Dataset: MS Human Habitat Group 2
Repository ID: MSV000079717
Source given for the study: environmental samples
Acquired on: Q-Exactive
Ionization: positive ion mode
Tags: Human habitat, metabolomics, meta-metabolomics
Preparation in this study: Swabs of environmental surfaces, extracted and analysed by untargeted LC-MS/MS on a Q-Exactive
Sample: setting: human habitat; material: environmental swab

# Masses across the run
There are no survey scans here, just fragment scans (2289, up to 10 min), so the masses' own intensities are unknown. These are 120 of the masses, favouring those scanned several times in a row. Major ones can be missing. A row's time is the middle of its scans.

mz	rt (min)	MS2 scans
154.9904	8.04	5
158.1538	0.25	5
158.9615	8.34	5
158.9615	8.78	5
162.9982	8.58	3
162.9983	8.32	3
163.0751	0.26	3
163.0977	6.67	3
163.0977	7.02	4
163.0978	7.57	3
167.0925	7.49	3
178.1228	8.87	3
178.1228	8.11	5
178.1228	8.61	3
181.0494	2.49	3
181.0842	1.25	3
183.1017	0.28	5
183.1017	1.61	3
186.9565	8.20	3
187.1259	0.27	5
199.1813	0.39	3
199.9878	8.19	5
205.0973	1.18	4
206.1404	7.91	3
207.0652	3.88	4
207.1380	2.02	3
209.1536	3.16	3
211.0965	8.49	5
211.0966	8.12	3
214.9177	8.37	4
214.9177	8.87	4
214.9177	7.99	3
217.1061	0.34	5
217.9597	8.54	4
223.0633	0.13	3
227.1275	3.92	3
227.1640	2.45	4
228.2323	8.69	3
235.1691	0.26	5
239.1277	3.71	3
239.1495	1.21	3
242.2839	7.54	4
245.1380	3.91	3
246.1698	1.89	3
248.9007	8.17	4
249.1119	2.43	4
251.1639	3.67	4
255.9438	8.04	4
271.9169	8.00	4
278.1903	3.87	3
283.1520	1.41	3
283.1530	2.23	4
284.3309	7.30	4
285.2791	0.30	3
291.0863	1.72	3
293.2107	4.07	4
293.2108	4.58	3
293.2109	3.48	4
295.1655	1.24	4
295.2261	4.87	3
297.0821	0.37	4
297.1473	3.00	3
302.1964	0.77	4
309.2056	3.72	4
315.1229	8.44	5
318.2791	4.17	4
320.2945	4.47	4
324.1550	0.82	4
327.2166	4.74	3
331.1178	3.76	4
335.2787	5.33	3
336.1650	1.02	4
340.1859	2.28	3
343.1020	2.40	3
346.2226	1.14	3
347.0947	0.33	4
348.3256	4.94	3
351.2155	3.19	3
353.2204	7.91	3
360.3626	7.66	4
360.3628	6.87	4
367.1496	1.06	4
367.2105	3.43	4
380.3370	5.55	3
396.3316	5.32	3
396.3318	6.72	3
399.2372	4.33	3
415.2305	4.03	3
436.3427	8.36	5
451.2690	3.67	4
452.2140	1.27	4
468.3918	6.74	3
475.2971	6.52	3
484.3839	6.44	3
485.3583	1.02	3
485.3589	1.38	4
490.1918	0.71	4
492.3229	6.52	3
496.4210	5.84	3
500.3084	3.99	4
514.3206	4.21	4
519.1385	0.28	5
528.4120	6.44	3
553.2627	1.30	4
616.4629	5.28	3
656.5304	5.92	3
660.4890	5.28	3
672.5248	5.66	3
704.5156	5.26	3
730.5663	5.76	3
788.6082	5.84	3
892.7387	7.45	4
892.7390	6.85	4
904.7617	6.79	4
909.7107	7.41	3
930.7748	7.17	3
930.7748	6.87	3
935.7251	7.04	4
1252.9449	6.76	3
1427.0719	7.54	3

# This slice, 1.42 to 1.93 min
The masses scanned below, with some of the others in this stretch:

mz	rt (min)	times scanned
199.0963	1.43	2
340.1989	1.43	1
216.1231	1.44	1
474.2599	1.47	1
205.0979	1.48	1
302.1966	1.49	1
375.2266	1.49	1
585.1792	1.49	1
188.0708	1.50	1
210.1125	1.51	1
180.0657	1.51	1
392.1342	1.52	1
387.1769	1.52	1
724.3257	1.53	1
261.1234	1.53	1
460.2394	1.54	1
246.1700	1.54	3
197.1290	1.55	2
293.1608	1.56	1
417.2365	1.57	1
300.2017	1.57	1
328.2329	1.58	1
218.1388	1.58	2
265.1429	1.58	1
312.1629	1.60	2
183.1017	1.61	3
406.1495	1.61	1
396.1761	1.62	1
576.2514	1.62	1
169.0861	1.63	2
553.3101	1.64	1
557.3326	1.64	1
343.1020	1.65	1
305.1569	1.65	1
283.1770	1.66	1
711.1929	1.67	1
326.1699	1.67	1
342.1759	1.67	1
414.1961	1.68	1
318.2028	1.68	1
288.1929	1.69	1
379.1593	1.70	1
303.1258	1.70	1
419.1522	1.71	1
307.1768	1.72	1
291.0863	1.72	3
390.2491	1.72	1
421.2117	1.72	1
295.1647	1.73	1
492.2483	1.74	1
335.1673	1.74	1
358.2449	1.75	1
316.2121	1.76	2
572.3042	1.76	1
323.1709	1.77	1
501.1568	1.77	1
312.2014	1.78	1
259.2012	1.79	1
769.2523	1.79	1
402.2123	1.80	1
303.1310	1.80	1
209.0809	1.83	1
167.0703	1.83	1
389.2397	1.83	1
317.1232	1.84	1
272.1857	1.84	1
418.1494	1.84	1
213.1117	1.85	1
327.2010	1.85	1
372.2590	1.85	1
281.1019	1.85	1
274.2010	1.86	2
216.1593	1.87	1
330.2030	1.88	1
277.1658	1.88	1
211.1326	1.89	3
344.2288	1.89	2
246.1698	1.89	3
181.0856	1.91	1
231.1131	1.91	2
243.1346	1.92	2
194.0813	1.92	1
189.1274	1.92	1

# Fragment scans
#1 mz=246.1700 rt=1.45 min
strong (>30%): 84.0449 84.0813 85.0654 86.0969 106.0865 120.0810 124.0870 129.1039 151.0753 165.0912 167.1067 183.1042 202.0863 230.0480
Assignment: Ion formula probably C12H24NO4+.

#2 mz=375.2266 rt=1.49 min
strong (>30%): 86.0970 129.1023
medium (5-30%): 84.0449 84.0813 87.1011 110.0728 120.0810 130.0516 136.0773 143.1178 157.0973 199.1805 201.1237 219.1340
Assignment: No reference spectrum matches. Formula candidates: C21H31N2O4+ 0.09. By mass alone: 157.0973 C7H13N2O2+, 129.1023 C6H13N2O+, 120.0810 C8H10N+, 86.0970 C5H12N+, 84.0813 C5H10N+, 84.0449 C4H6NO+. Possible markers: 86.0970 (leucine or isoleucine immonium).

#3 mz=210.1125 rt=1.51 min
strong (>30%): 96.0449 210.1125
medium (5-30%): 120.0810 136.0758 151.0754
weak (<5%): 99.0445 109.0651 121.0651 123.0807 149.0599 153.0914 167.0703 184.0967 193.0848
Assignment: Likely formula C11H15NO3 ([M+H]+, ion C11H16NO3+). Estimated probability 0.85.
Fragment ions: 96.0449 C5H6NO+ (C6H10O2 lost); 99.0445 C5H7O2+ (C6H9NO lost); 109.0651 C7H9O+ (C4H7NO2 lost); 120.0810 C8H10N+ (C3H6O3 lost); 121.0651 C8H9O+ (C3H7NO2 lost); 123.0807 C8H11O+ (C3H5NO2 lost); 136.0758 C8H10NO+ (C3H6O2 lost); 149.0599 C9H9O2+ (C2H7NO lost); 151.0754 C9H11O2+ (C2H5NO lost); 153.0914 C9H13O2+ (C2H3NO lost); 167.0703 C9H11O3+ (C2H5N lost); 184.0967 C9H14NO3+ (C2H2 lost); 210.1125 C11H16NO3+ (precursor)
Ranked candidates for C11H15NO3 [M+H]+: Tyrosine ethyl ester, CCOC(=O)C(N)Cc1ccc(O)cc1 (0.46); other (0.54)

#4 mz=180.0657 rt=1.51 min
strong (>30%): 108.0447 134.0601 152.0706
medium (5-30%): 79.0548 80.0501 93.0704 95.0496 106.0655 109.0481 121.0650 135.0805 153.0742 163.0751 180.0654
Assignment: Composition C9H10NO3+; not identified further. Estimated probability 1.00.
Fragment ions: 79.0548 C6H7+ (C3H3NO3 lost); 80.0501 C5H6N+ (C4H4O3 lost); 93.0704 C7H9+ (C2HNO3 lost); 95.0496 C6H7O+ (C3H3NO2 lost); 106.0655 C7H8N+ (C2H2O3 lost); 108.0447 C6H6NO+ (C3H4O2 lost); 121.0650 C8H9O+ (CHNO2 lost); 134.0601 C8H8NO+ (CH2O2 lost); 152.0706 C8H10NO2+ (CO lost); 180.0654 C9H10NO3+ (precursor)
Ranked candidates: 2-[2-formyl-5-(hydroxymethyl)pyrrol-1-yl]propanoic acid, CC(C(=O)O)n1c(C=O)ccc1CO as [M+H-H2O]+ (in silico) (0.17); CC1C(=O)OCc2ccc(C=O)n21 as [M+H]+ (0.04); other (0.79)

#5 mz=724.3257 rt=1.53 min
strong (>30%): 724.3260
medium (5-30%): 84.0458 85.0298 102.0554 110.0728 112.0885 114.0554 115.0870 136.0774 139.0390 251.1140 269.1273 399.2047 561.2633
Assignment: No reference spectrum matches. No confident formula. By mass alone: 139.0390 C7H7O3+, 115.0870 C5H11N2O+, 114.0554 C5H8NO2+, 102.0554 C4H8NO2+.

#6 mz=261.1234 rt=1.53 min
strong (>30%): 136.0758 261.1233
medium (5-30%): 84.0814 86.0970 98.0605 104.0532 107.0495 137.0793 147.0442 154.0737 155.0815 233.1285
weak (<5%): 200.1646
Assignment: [M+H]+ of C14H16N2O3. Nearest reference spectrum cyclo(tyrosyl-prolyl), O=C1C(Cc2ccc(O)cc2)N=C(O)C2CCCN12; the fit is partial, so an isomer is as likely. Compound class: Carboxylic acids and derivatives.
Fragment ions: 98.0605 C5H8NO+ (C9H9NO2 lost); 107.0495 C7H7O+ (C7H10N2O2 lost); 136.0758 C8H10NO+ (C6H7NO2 lost); 147.0442 C9H7O2+ (C5H10N2O lost); 155.0815 C7H11N2O2+ (C7H6O lost); 233.1285 C13H17N2O2+ (CO lost); 261.1233 C14H17N2O3+ (precursor)

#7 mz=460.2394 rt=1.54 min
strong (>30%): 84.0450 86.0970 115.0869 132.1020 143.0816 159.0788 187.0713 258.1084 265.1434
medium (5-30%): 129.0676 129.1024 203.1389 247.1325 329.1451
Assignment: Ion formula probably C19H34N5O8+. This spectrum alone may not be enough to confirm it. Estimated probability 0.67.
Fragment ions: 84.0450 C4H6NO+; 86.0970 C5H12N+; 115.0869 C5H11N2O+; 129.1024 C6H13N2O+; 132.1020 C6H14NO2+; 143.0816 C6H11N2O2+; 159.0788 C9H9N3+•; 187.0713 C7H11N2O4+; 203.1389 C9H19N2O3+; 247.1325 C15H19O3+; 258.1084 C10H16N3O5+; 265.1434 C15H21O4+ (C4H13N5O4 lost); 329.1451 C13H21N4O6+ (C6H13NO2 lost)

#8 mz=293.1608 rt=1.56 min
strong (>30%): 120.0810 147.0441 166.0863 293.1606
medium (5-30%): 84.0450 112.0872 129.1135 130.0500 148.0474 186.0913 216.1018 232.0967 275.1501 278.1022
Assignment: Likely formula C14H20N4O3 ([M+H]+, ion C14H21N4O3+). Estimated probability 0.79.
Fragment ions: 84.0450 C4H6NO+; 112.0872 C5H10N3+ (C9H11NO3 lost); 120.0810 C8H10N+ (C6H11N3O3 lost); 129.1135 C5H13N4+ (C9H8O3 lost); 130.0500 C5H8NO3+ (C9H13N3 lost); 147.0441 C9H7O2+ (C5H14N4O lost); 166.0863 C9H12NO2+ (C5H9N3O lost); 186.0913 C12H12NO+ (C2H9N3O2 lost); 216.1018 C13H14NO2+ (CH7N3O lost); 232.0967 C13H14NO3+ (CH7N3 lost); 275.1501 C14H19N4O2+ (H2O lost); 293.1606 C14H21N4O3+ (precursor)
Ranked candidates for C14H20N4O3 [M+H]+: N=C(N)NCC(O)CCNC(=O)C=Cc1ccc(O)cc1 (0.44); NC(N)=NCCC(O)CNC(=O)C=Cc1ccc(O)cc1 (0.09); other (0.47)

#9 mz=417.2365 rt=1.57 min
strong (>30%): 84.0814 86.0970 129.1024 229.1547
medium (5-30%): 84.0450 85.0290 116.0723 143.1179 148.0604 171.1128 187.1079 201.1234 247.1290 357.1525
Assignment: Ion formula probably C18H33N4O7+. Estimated probability 0.59.
Fragment ions: 84.0450 C4H6NO+; 84.0814 C5H10N+; 85.0290 C4H5O2+; 86.0970 C5H12N+; 129.1024 C6H13N2O+; 143.1179 C7H15N2O+; 148.0604 C5H10NO4+; 171.1128 C8H15N2O2+; 187.1079 C8H15N2O3+; 201.1234 C9H17N2O3+; 229.1547 C11H21N2O3+ (C7H12N2O4 lost); 247.1290 C10H19N2O5+ (C8H14N2O2 lost); 357.1525 C15H23N3O7+•

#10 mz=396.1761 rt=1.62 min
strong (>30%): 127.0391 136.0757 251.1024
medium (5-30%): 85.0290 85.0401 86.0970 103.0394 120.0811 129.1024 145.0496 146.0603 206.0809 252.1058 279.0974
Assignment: Tentatively Asp-Tyr-Val, CC(C)C(NC(=O)C(Cc1ccc(O)cc1)NC(=O)C(N)CC(=O)O)C(=O)O or a related isomer (C18H25N3O7, [M+H]+). Estimated probability 0.58.
Fragment ions: 85.0290 C4H5O2+; 85.0401 C3H5N2O+; 86.0970 C5H12N+; 103.0394 C4H7O3+; 120.0811 C8H10N+; 127.0391 C6H7O3+; 129.1024 C6H13N2O+; 136.0757 C8H10NO+; 145.0496 C6H9O4+; 146.0603 C9H8NO+; 206.0809 C11H12NO3+ (C7H14N2O4 lost); 251.1024 C12H15N2O4+ (C6H11NO3 lost); 279.0974 C13H15N2O5+ (C5H11NO2 lost)

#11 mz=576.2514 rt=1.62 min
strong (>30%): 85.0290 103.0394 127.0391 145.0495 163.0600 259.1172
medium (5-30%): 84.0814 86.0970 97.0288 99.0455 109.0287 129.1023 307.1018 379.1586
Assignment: Likely formula C22H38O16 ([M+NH4]+, ion C22H42NO16+). Estimated probability 0.95.
Fragment ions: 85.0290 C4H5O2+; 97.0288 C5H5O2+; 103.0394 C4H7O3+; 109.0287 C6H5O2+; 127.0391 C6H7O3+; 145.0495 C6H9O4+; 163.0600 C6H11O5+; 259.1172 C12H19O6+; 307.1018 C12H19O9+; 379.1586 C16H27O10+ (C6H15NO6 lost)

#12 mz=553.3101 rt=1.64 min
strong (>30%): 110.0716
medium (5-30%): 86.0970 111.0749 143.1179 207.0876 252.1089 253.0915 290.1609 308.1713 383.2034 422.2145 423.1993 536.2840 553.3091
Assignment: Formula only (level 4): C24H40N8O7, [M+H]+.
Fragment ions: 86.0970 C5H12N+; 110.0716 C5H8N3+; 143.1179 C7H15N2O+; 207.0876 C9H11N4O2+; 383.2034 C16H27N6O5+ (C8H14N2O2 lost); 422.2145 C18H28N7O5+ (C6H13NO2 lost); 423.1993 C18H27N6O6+ (C6H14N2O lost); 536.2840 C24H38N7O7+ (NH3 lost); 553.3091 C24H41N8O7+ (precursor)

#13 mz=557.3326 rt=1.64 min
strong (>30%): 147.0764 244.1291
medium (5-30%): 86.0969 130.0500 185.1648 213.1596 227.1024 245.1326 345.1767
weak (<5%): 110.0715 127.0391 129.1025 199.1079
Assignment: Likely formula C25H44N6O8 ([M+H]+, ion C25H45N6O8+). Estimated probability 0.98. Likely class: Polypeptides.
Fragment ions: 86.0969 C5H12N+; 110.0715 C5H8N3+; 127.0391 C6H7O3+; 129.1025 C6H13N2O+; 130.0500 C5H8NO3+; 147.0764 C5H11N2O3+; 185.1648 C10H21N2O+; 199.1079 C9H15N2O3+; 213.1596 C11H21N2O2+; 227.1024 C10H15N2O4+; 244.1291 C10H18N3O4+; 345.1767 C14H25N4O6+

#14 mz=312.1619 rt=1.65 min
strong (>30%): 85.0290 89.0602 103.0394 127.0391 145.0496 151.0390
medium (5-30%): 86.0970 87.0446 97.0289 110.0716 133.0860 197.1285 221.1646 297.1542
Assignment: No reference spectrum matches. No confident formula. By mass alone: 127.0391 C6H7O3+, 103.0394 C4H7O3+, 97.0289 C5H5O2+, 89.0602 C4H9O2+, 87.0446 C4H7O2+, 86.0970 C5H12N+, 85.0290 C4H5O2+. Possible markers: 89.0602 (polyethylene glycol unit), 86.0970 (leucine or isoleucine immonium).

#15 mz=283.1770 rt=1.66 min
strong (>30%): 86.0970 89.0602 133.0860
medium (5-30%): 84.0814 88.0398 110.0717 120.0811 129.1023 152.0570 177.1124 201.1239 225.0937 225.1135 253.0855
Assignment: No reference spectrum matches. Formula candidates: C13H23N4O3+ 0.10. By mass alone: 129.1023 C6H13N2O+, 120.0811 C8H10N+, 89.0602 C4H9O2+, 88.0398 C3H6NO2+, 86.0970 C5H12N+, 84.0814 C5H10N+. Possible markers: 89.0602 (polyethylene glycol unit), 86.0970 (leucine or isoleucine immonium), 84.0814 (lysine or pipecolate immonium).

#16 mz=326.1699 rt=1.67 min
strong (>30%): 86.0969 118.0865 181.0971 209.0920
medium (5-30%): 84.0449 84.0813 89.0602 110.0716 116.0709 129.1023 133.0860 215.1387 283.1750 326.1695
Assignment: Likely formula C15H23N3O5 ([M+H]+, ion C15H24N3O5+). Estimated probability 0.96.
Fragment ions: 84.0449 C4H6NO+; 84.0813 C5H10N+; 86.0969 C5H12N+; 89.0602 C4H9O2+; 110.0716 C5H8N3+; 116.0709 C5H10NO2+; 118.0865 C5H12NO2+; 129.1023 C6H13N2O+ (C9H11NO4 lost); 181.0971 C9H13N2O2+ (C6H11NO3 lost); 209.0920 C10H13N2O3+ (C5H11NO2 lost); 215.1387 C10H19N2O3+ (C5H5NO2 lost); 326.1695 C15H24N3O5+ (precursor)

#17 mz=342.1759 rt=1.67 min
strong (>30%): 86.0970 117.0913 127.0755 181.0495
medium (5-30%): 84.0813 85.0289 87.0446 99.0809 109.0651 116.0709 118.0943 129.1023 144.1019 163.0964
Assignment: Composition C13H28NO9+; not identified further. Estimated probability 0.96.
Fragment ions: 85.0289 C4H5O2+; 87.0446 C4H7O2+; 99.0809 C6H11O+; 109.0651 C7H9O+; 117.0913 C6H13O2+; 127.0755 C7H11O2+; 163.0964 C7H15O4+ (C6H13NO5 lost); 181.0495 C9H9O4+

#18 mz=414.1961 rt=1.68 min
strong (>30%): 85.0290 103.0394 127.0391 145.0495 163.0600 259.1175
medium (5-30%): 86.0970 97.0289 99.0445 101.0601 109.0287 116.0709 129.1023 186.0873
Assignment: Composition C16H32NO11+; not identified further. Estimated probability 1.00.
Fragment ions: 85.0290 C4H5O2+; 97.0289 C5H5O2+; 99.0445 C5H7O2+; 101.0601 C5H9O2+; 103.0394 C4H7O3+; 109.0287 C6H5O2+; 127.0391 C6H7O3+; 145.0495 C6H9O4+; 163.0600 C6H11O5+

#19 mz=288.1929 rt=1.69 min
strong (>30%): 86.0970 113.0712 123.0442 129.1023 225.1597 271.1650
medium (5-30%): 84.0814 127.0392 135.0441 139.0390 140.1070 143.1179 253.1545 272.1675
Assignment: Likely formula C13H25N3O4 ([M+H]+, ion C13H26N3O4+). Estimated probability 0.82. Likely class: Carboxylic acids and derivatives.
Fragment ions: 84.0814 C5H10N+; 86.0970 C5H12N+; 113.0712 C5H9N2O+ (C8H17NO3 lost); 123.0442 C7H7O2+; 127.0392 C6H7O3+ (C7H19N3O lost); 129.1023 C6H13N2O+ (C7H13NO3 lost); 135.0441 C8H7O2+; 139.0390 C7H7O3+; 140.1070 C8H14NO+ (C5H12N2O3 lost); 143.1179 C7H15N2O+ (C6H11NO3 lost); 225.1597 C12H21N2O2+ (CH5NO2 lost); 253.1545 C13H21N2O3+ (H2O + NH3 lost); 271.1650 C13H23N2O4+ (NH3 lost)
Ranked candidates for C13H25N3O4 [M+H]+: Citrulline-C7:0, CCCCCCC(=O)NC(CCCNC(N)=O)C(=O)O (in silico) (0.10); other (0.90)

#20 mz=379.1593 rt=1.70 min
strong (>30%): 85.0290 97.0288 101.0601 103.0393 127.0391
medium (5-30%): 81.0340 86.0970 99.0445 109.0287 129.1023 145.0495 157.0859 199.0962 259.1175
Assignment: Precursor ion composition C16H27O10+; no structure assigned.
Fragment ions: 81.0340 C5H5O+; 85.0290 C4H5O2+; 97.0288 C5H5O2+; 99.0445 C5H7O2+; 101.0601 C5H9O2+; 103.0393 C4H7O3+; 109.0287 C6H5O2+; 127.0391 C6H7O3+; 145.0495 C6H9O4+; 157.0859 C8H13O3+; 199.0962 C10H15O4+ (C6H12O6 lost); 259.1175 C12H19O6+ (C4H8O4 lost)

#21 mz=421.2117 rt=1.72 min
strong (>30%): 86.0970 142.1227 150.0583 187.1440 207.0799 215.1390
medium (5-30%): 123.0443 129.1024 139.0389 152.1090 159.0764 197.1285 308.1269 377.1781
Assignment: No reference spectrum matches. Formula candidates: C17H33N4O6S+ 0.39. By mass alone: 159.0764 C6H11N2O3+, 142.1227 C8H16NO+, 129.1024 C6H13N2O+, 123.0443 C7H7O2+, 86.0970 C5H12N+. Possible markers: 86.0970 (leucine or isoleucine immonium).

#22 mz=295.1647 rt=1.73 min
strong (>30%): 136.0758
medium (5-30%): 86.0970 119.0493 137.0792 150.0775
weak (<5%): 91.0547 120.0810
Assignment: Neutral formula C15H22N2O4 ([M+H]+); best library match H-Tyr-Leu-OH, SMILES CC(C)CC(NC(=O)C(N)Cc1ccc(O)cc1)C(=O)O. The isomer H-Tyr-Ile-OH (CCC(C)C(NC(=O)C(N)Cc1ccc(O)cc1)C(=O)O) fits about as well. (Organic acids and derivatives > Carboxylic acids and derivatives).
Fragment ions: 86.0970 C5H12N+; 91.0547 C7H7+; 119.0493 C8H7O+ (C7H16N2O3 lost); 120.0810 C8H10N+ (C7H13NO4 lost); 136.0758 C8H10NO+ (C7H13NO3 lost)

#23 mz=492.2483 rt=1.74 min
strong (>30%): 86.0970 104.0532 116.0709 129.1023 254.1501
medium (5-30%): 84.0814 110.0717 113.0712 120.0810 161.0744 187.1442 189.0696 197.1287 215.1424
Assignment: Likely formula C20H37N5O7S ([M+H]+, ion C20H38N5O7S+). Estimated probability 0.96.
Fragment ions: 84.0814 C5H10N+; 86.0970 C5H12N+; 104.0532 C4H10NS+; 110.0717 C5H8N3+; 113.0712 C5H9N2O+; 116.0709 C5H10NO2+; 120.0810 C8H10N+; 129.1023 C6H13N2O+; 161.0744 C6H13N2OS+; 187.1442 C9H19N2O2+; 197.1287 C10H17N2O2+; 215.1424 C15H19O+; 254.1501 C12H20N3O3+

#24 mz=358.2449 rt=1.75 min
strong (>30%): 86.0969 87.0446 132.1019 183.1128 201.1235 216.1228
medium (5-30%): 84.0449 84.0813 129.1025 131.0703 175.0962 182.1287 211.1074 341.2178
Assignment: Level 4: C16H31N5O4 | [M+H]+.
Fragment ions: 84.0449 C4H6NO+; 84.0813 C5H10N+; 86.0969 C5H12N+; 87.0446 C4H7O2+; 129.1025 C6H13N2O+; 131.0703 C6H11O3+; 132.1019 C6H14NO2+; 175.0962 C8H15O4+ (C8H17N5 lost); 182.1287 C9H16N3O+ (C7H16N2O3 lost); 183.1128 C9H15N2O2+ (C7H17N3O2 lost); 201.1235 C9H17N2O3+ (C7H15N3O lost); 211.1074 C10H15N2O3+ (C6H17N3O lost); 216.1228 C10H18NO4+ (C6H14N4 lost); 341.2178 C16H29N4O4+ (NH3 lost)

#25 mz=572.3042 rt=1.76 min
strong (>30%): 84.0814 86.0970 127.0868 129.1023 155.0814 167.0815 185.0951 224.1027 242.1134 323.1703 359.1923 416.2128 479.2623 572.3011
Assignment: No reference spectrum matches. No confident formula. By mass alone: 129.1023 C6H13N2O+, 127.0868 C6H11N2O+, 86.0970 C5H12N+, 84.0814 C5H10N+. Possible markers: 86.0970 (leucine or isoleucine immonium), 84.0814 (lysine or pipecolate immonium).

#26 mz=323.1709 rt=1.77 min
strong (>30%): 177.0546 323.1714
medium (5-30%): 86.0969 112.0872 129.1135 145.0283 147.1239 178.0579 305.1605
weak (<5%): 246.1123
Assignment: Likely formula C15H22N4O4 ([M+H]+, ion C15H23N4O4+). Estimated probability 0.91. Likely class: Cinnamic acids and derivatives.
Fragment ions: 86.0969 C5H12N+; 112.0872 C5H10N3+; 129.1135 C5H13N4+ (C10H10O4 lost); 145.0283 C9H5O2+ (C6H18N4O2 lost); 147.1239 C5H15N4O+ (C10H8O3 lost); 177.0546 C10H9O3+ (C5H14N4O lost); 246.1123 C14H16NO3+ (CH7N3O lost); 305.1605 C15H21N4O3+ (H2O lost); 323.1714 C15H23N4O4+ (precursor)

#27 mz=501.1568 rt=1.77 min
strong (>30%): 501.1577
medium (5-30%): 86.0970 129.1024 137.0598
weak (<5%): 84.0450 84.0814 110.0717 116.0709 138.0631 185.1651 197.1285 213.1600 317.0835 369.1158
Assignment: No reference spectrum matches. No confident formula. Mass differences fit C5H8O4 to 369.1158. By mass alone: 129.1024 C6H13N2O+, 116.0709 C5H10NO2+, 86.0970 C5H12N+, 84.0814 C5H10N+, 84.0450 C4H6NO+. Possible markers: 86.0970 (leucine or isoleucine immonium), 84.0814 (lysine or pipecolate immonium).

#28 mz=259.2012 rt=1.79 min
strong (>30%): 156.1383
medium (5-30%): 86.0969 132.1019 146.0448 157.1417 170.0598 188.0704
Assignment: Ion formula probably C13H27N2O3+. Estimated probability 0.54.
Fragment ions: 86.0969 C5H12N+ (C8H15NO3 lost); 132.1019 C6H14NO2+ (C7H13NO lost); 156.1383 C9H18NO+ (C4H9NO2 lost)
Ranked candidates for C13H26N2O3 [M+H]+: 2-[3-(hexanoylamino)propyl-dimethylazaniumyl]acetate, CCCCCC(=O)NCCC[N+](C)(C)CC(=O)[O-] (0.44); other (0.56)

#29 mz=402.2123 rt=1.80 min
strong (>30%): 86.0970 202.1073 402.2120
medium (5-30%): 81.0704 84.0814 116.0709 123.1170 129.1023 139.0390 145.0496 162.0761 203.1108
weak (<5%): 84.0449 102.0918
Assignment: Likely formula C19H31NO8 ([M+H]+, ion C19H32NO8+). Estimated probability 0.91. Likely class: Carboxylic acids and derivatives.
Fragment ions: 81.0704 C6H9+; 84.0449 C4H6NO+; 84.0814 C5H10N+; 86.0970 C5H12N+; 102.0918 C5H12NO+; 116.0709 C5H10NO2+; 123.1170 C9H15+; 139.0390 C7H7O3+; 145.0496 C6H9O4+; 162.0761 C6H12NO4+; 202.1073 C9H16NO4+; 402.2120 C19H32NO8+ (precursor)
Ranked candidates for C19H31NO8 [M+H]+: CC1(C)CC(OC(=O)CCC(=O)O)CC(C)(C)N1CCOC(=O)CCC(=O)O (in silico) (0.22); other (0.78)

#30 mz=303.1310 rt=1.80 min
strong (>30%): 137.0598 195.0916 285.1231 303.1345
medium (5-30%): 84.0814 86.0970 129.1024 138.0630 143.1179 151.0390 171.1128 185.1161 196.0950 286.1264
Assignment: Ion formula probably C16H19N2O4+. Estimated probability 0.69.
Fragment ions: 84.0814 C5H10N+; 86.0970 C5H12N+; 129.1024 C6H13N2O+ (C10H6O3 lost); 137.0598 C8H9O2+ (C8H10N2O2 lost); 151.0390 C8H7O3+ (C8H12N2O lost); 171.1128 C8H15N2O2+ (C8H4O2 lost); 195.0916 C13H11N2+ (C3H8O4 lost); 285.1231 C16H17N2O3+ (H2O lost); 303.1345 C16H19N2O4+ (precursor)

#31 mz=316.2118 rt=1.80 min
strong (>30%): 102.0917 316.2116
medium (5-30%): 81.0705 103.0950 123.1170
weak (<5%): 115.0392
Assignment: Likely formula C16H29NO5 ([M+H]+, ion C16H30NO5+). Estimated probability 0.91. Likely class: Fatty Acyls.
Fragment ions: 81.0705 C6H9+; 102.0917 C5H12NO+; 115.0392 C5H7O3+; 123.1170 C9H15+ (C7H15NO5 lost); 316.2116 C16H30NO5+ (precursor)
Ranked candidates for C16H29NO5 [M+H]+: COC(=O)CCC(=O)OCCN1C(C)(C)CC(O)CC1(C)C (0.11); CC1(C)CC(OC(=O)CCCC(=O)O)CC(C)(C)N1CCO (in silico) (0.03); COC(=O)CCC(=O)OC1CC(C)(C)N(CCO)C(C)(C)C1 (in silico) (0.03); other (0.83)

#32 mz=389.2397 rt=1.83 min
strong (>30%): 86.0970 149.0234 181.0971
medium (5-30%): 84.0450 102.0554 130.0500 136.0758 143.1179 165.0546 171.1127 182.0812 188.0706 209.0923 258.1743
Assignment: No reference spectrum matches. No confident formula. By mass alone: 143.1179 C7H15N2O+, 136.0758 C8H10NO+, 130.0500 C5H8NO3+, 102.0554 C4H8NO2+, 86.0970 C5H12N+, 84.0450 C4H6NO+. Possible markers: 136.0758 (tyrosine immonium), 86.0970 (leucine or isoleucine immonium).

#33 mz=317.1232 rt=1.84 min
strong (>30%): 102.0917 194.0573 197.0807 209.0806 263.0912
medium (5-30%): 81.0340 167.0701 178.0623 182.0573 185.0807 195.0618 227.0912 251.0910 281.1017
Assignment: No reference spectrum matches. No confident formula. Mass differences fit 2 H2O to 281.1017, 3 H2O to 263.0912, C5H8O4 to 185.0807. By mass alone: 102.0917 C5H12NO+, 81.0340 C5H5O+.

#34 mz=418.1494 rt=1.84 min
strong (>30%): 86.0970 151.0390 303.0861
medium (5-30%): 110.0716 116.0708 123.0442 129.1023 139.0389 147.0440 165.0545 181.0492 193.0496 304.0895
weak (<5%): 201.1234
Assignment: Likely formula C21H23NO8 ([M+H]+, ion C21H24NO8+). Estimated probability 0.95. Likely class: Flavonoids.
Fragment ions: 86.0970 C5H12N+; 116.0708 C5H10NO2+; 123.0442 C7H7O2+; 139.0389 C7H7O3+; 147.0440 C9H7O2+; 151.0390 C8H7O3+; 165.0545 C9H9O3+; 181.0492 C9H9O4+; 193.0496 C10H9O4+; 303.0861 C16H15O6+ (C5H9NO2 lost)
Ranked candidates for C21H23NO8 [M+H]+: O=C(O)C1CCCN1Cc1c(O)cc(O)c2c1OC(c1ccc(O)c(O)c1)C(O)C2 (in silico) (0.17); other (0.83)

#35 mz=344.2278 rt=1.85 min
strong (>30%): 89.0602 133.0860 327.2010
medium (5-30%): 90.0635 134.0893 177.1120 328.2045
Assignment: Best structure, with high confidence: heptaethylene glycol, OCCOCCOCCOCCOCCOCCOCCO (C14H30O8, [M+NH4]+). Estimated probability 0.96. Likely class: Organooxygen compounds.
Fragment ions: 89.0602 C4H9O2+; 177.1120 C8H17O4+; 327.2010 C14H31O8+ (NH3 lost)
Ranked candidates for C14H30O8 [M+NH4]+: heptaethylene glycol, OCCOCCOCCOCCOCCOCCOCCO (0.96); other (0.04)

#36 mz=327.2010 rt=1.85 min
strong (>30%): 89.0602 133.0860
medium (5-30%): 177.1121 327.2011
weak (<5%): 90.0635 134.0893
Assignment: Appears at about the same time as scan 35, and together they fit one molecule, C14H30O8, as [M+NH4]+ there and [M+H]+ here. So this ion is probably C14H31O8+.
Fragment ions: 89.0602 C4H9O2+; 177.1121 C8H17O4+ (C6H14O4 lost); 327.2011 C14H31O8+ (precursor)

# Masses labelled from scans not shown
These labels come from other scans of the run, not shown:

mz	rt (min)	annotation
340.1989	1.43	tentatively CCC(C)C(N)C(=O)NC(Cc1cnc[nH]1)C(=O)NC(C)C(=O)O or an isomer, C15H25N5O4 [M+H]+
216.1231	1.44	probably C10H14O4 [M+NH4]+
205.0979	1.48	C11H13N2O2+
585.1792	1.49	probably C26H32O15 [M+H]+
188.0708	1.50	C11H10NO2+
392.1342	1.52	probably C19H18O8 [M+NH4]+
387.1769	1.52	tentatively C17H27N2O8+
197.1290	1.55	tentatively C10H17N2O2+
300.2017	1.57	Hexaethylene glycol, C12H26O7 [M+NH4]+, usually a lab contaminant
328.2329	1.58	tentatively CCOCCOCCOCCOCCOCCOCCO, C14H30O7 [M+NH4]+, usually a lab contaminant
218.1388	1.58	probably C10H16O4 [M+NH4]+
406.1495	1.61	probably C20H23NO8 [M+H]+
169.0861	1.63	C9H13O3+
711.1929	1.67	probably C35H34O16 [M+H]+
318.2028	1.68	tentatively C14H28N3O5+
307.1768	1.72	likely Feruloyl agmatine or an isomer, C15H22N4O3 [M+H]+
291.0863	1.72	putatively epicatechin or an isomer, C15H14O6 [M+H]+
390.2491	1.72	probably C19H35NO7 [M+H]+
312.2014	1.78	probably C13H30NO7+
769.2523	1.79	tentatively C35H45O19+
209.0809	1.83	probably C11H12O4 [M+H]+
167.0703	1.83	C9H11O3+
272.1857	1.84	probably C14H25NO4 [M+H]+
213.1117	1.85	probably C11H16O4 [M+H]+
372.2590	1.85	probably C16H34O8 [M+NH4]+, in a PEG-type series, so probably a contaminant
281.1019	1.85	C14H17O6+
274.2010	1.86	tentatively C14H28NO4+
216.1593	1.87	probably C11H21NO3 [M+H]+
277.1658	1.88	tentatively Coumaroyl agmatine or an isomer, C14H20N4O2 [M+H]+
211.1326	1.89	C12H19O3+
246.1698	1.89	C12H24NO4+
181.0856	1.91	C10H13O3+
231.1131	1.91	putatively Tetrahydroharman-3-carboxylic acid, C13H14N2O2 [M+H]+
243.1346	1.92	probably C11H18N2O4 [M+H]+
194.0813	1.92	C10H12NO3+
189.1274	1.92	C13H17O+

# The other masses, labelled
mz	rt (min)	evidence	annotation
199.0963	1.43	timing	probably [M+H]+ of the molecule that gives 216.1231 (C10H14O4)
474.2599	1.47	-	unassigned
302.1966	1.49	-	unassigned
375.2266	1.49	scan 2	unassigned
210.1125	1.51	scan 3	probably C11H15NO3 [M+H]+
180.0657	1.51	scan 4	C9H10NO3+
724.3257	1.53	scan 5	unassigned
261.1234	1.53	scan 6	tentatively cyclo(tyrosyl-prolyl) or an isomer, C14H16N2O3 [M+H]+
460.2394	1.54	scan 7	tentatively C19H34N5O8+
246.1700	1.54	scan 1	tentatively C12H24NO4+
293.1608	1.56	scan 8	probably C14H20N4O3 [M+H]+
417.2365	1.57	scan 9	tentatively C18H33N4O7+
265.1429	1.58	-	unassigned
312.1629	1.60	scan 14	unassigned
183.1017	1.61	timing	probably [M+H-H2O]+ of the molecule that gives 218.1388 (C10H16O4)
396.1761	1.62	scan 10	tentatively Asp-Tyr-Val or an isomer, C18H25N3O7 [M+H]+
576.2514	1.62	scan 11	probably C22H38O16 [M+NH4]+
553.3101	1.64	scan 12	probably C24H40N8O7 [M+H]+
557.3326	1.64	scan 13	probably C25H44N6O8 [M+H]+
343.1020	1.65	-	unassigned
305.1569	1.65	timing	probably [M+Na]+ of the molecule that gives 300.2017 (Hexaethylene glycol), usually a lab contaminant
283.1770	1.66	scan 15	unassigned
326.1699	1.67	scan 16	probably C15H23N3O5 [M+H]+
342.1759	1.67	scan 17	C13H28NO9+
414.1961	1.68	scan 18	C16H32NO11+
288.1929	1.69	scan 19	probably C13H25N3O4 [M+H]+
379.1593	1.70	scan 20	C16H27O10+
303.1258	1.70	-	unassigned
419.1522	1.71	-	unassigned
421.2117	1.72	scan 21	unassigned
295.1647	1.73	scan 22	putatively H-Tyr-Leu-OH or an isomer, C15H22N2O4 [M+H]+
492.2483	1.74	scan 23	probably C20H37N5O7S [M+H]+
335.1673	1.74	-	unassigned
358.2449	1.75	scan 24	probably C16H31N5O4 [M+H]+
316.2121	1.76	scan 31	probably C16H29NO5 [M+H]+
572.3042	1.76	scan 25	unassigned
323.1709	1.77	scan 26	probably C15H22N4O4 [M+H]+
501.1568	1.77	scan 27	unassigned
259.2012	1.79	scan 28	tentatively C13H27N2O3+
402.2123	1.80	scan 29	probably C19H31NO8 [M+H]+
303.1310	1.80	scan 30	tentatively C16H19N2O4+
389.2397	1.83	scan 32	unassigned
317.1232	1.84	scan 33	unassigned
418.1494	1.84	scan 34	probably C21H23NO8 [M+H]+
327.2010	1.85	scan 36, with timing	probably [M+H]+ of the molecule that gives 344.2288 (heptaethylene glycol), usually a lab contaminant
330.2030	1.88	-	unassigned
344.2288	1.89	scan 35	heptaethylene glycol, C14H30O8 [M+NH4]+, usually a lab contaminant

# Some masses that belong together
- At 1.44 min, 2 masses probably come from one molecule, C10H14O4: 216.1231 [M+NH4]+ and 199.0963 [M+H]+.
- At 1.57 min, 2 masses probably come from one molecule, Hexaethylene glycol (C12H26O7), usually a lab contaminant: 300.2017 [M+NH4]+ and 305.1569 [M+Na]+.
- At 1.58 min, 2 masses probably come from one molecule, C10H16O4: 218.1388 [M+NH4]+ and 183.1017 [M+H-H2O]+.
- At 1.89 min, 2 masses probably come from one molecule, heptaethylene glycol (C14H30O8), usually a lab contaminant: 344.2288 [M+NH4]+ and 327.2010 [M+H]+.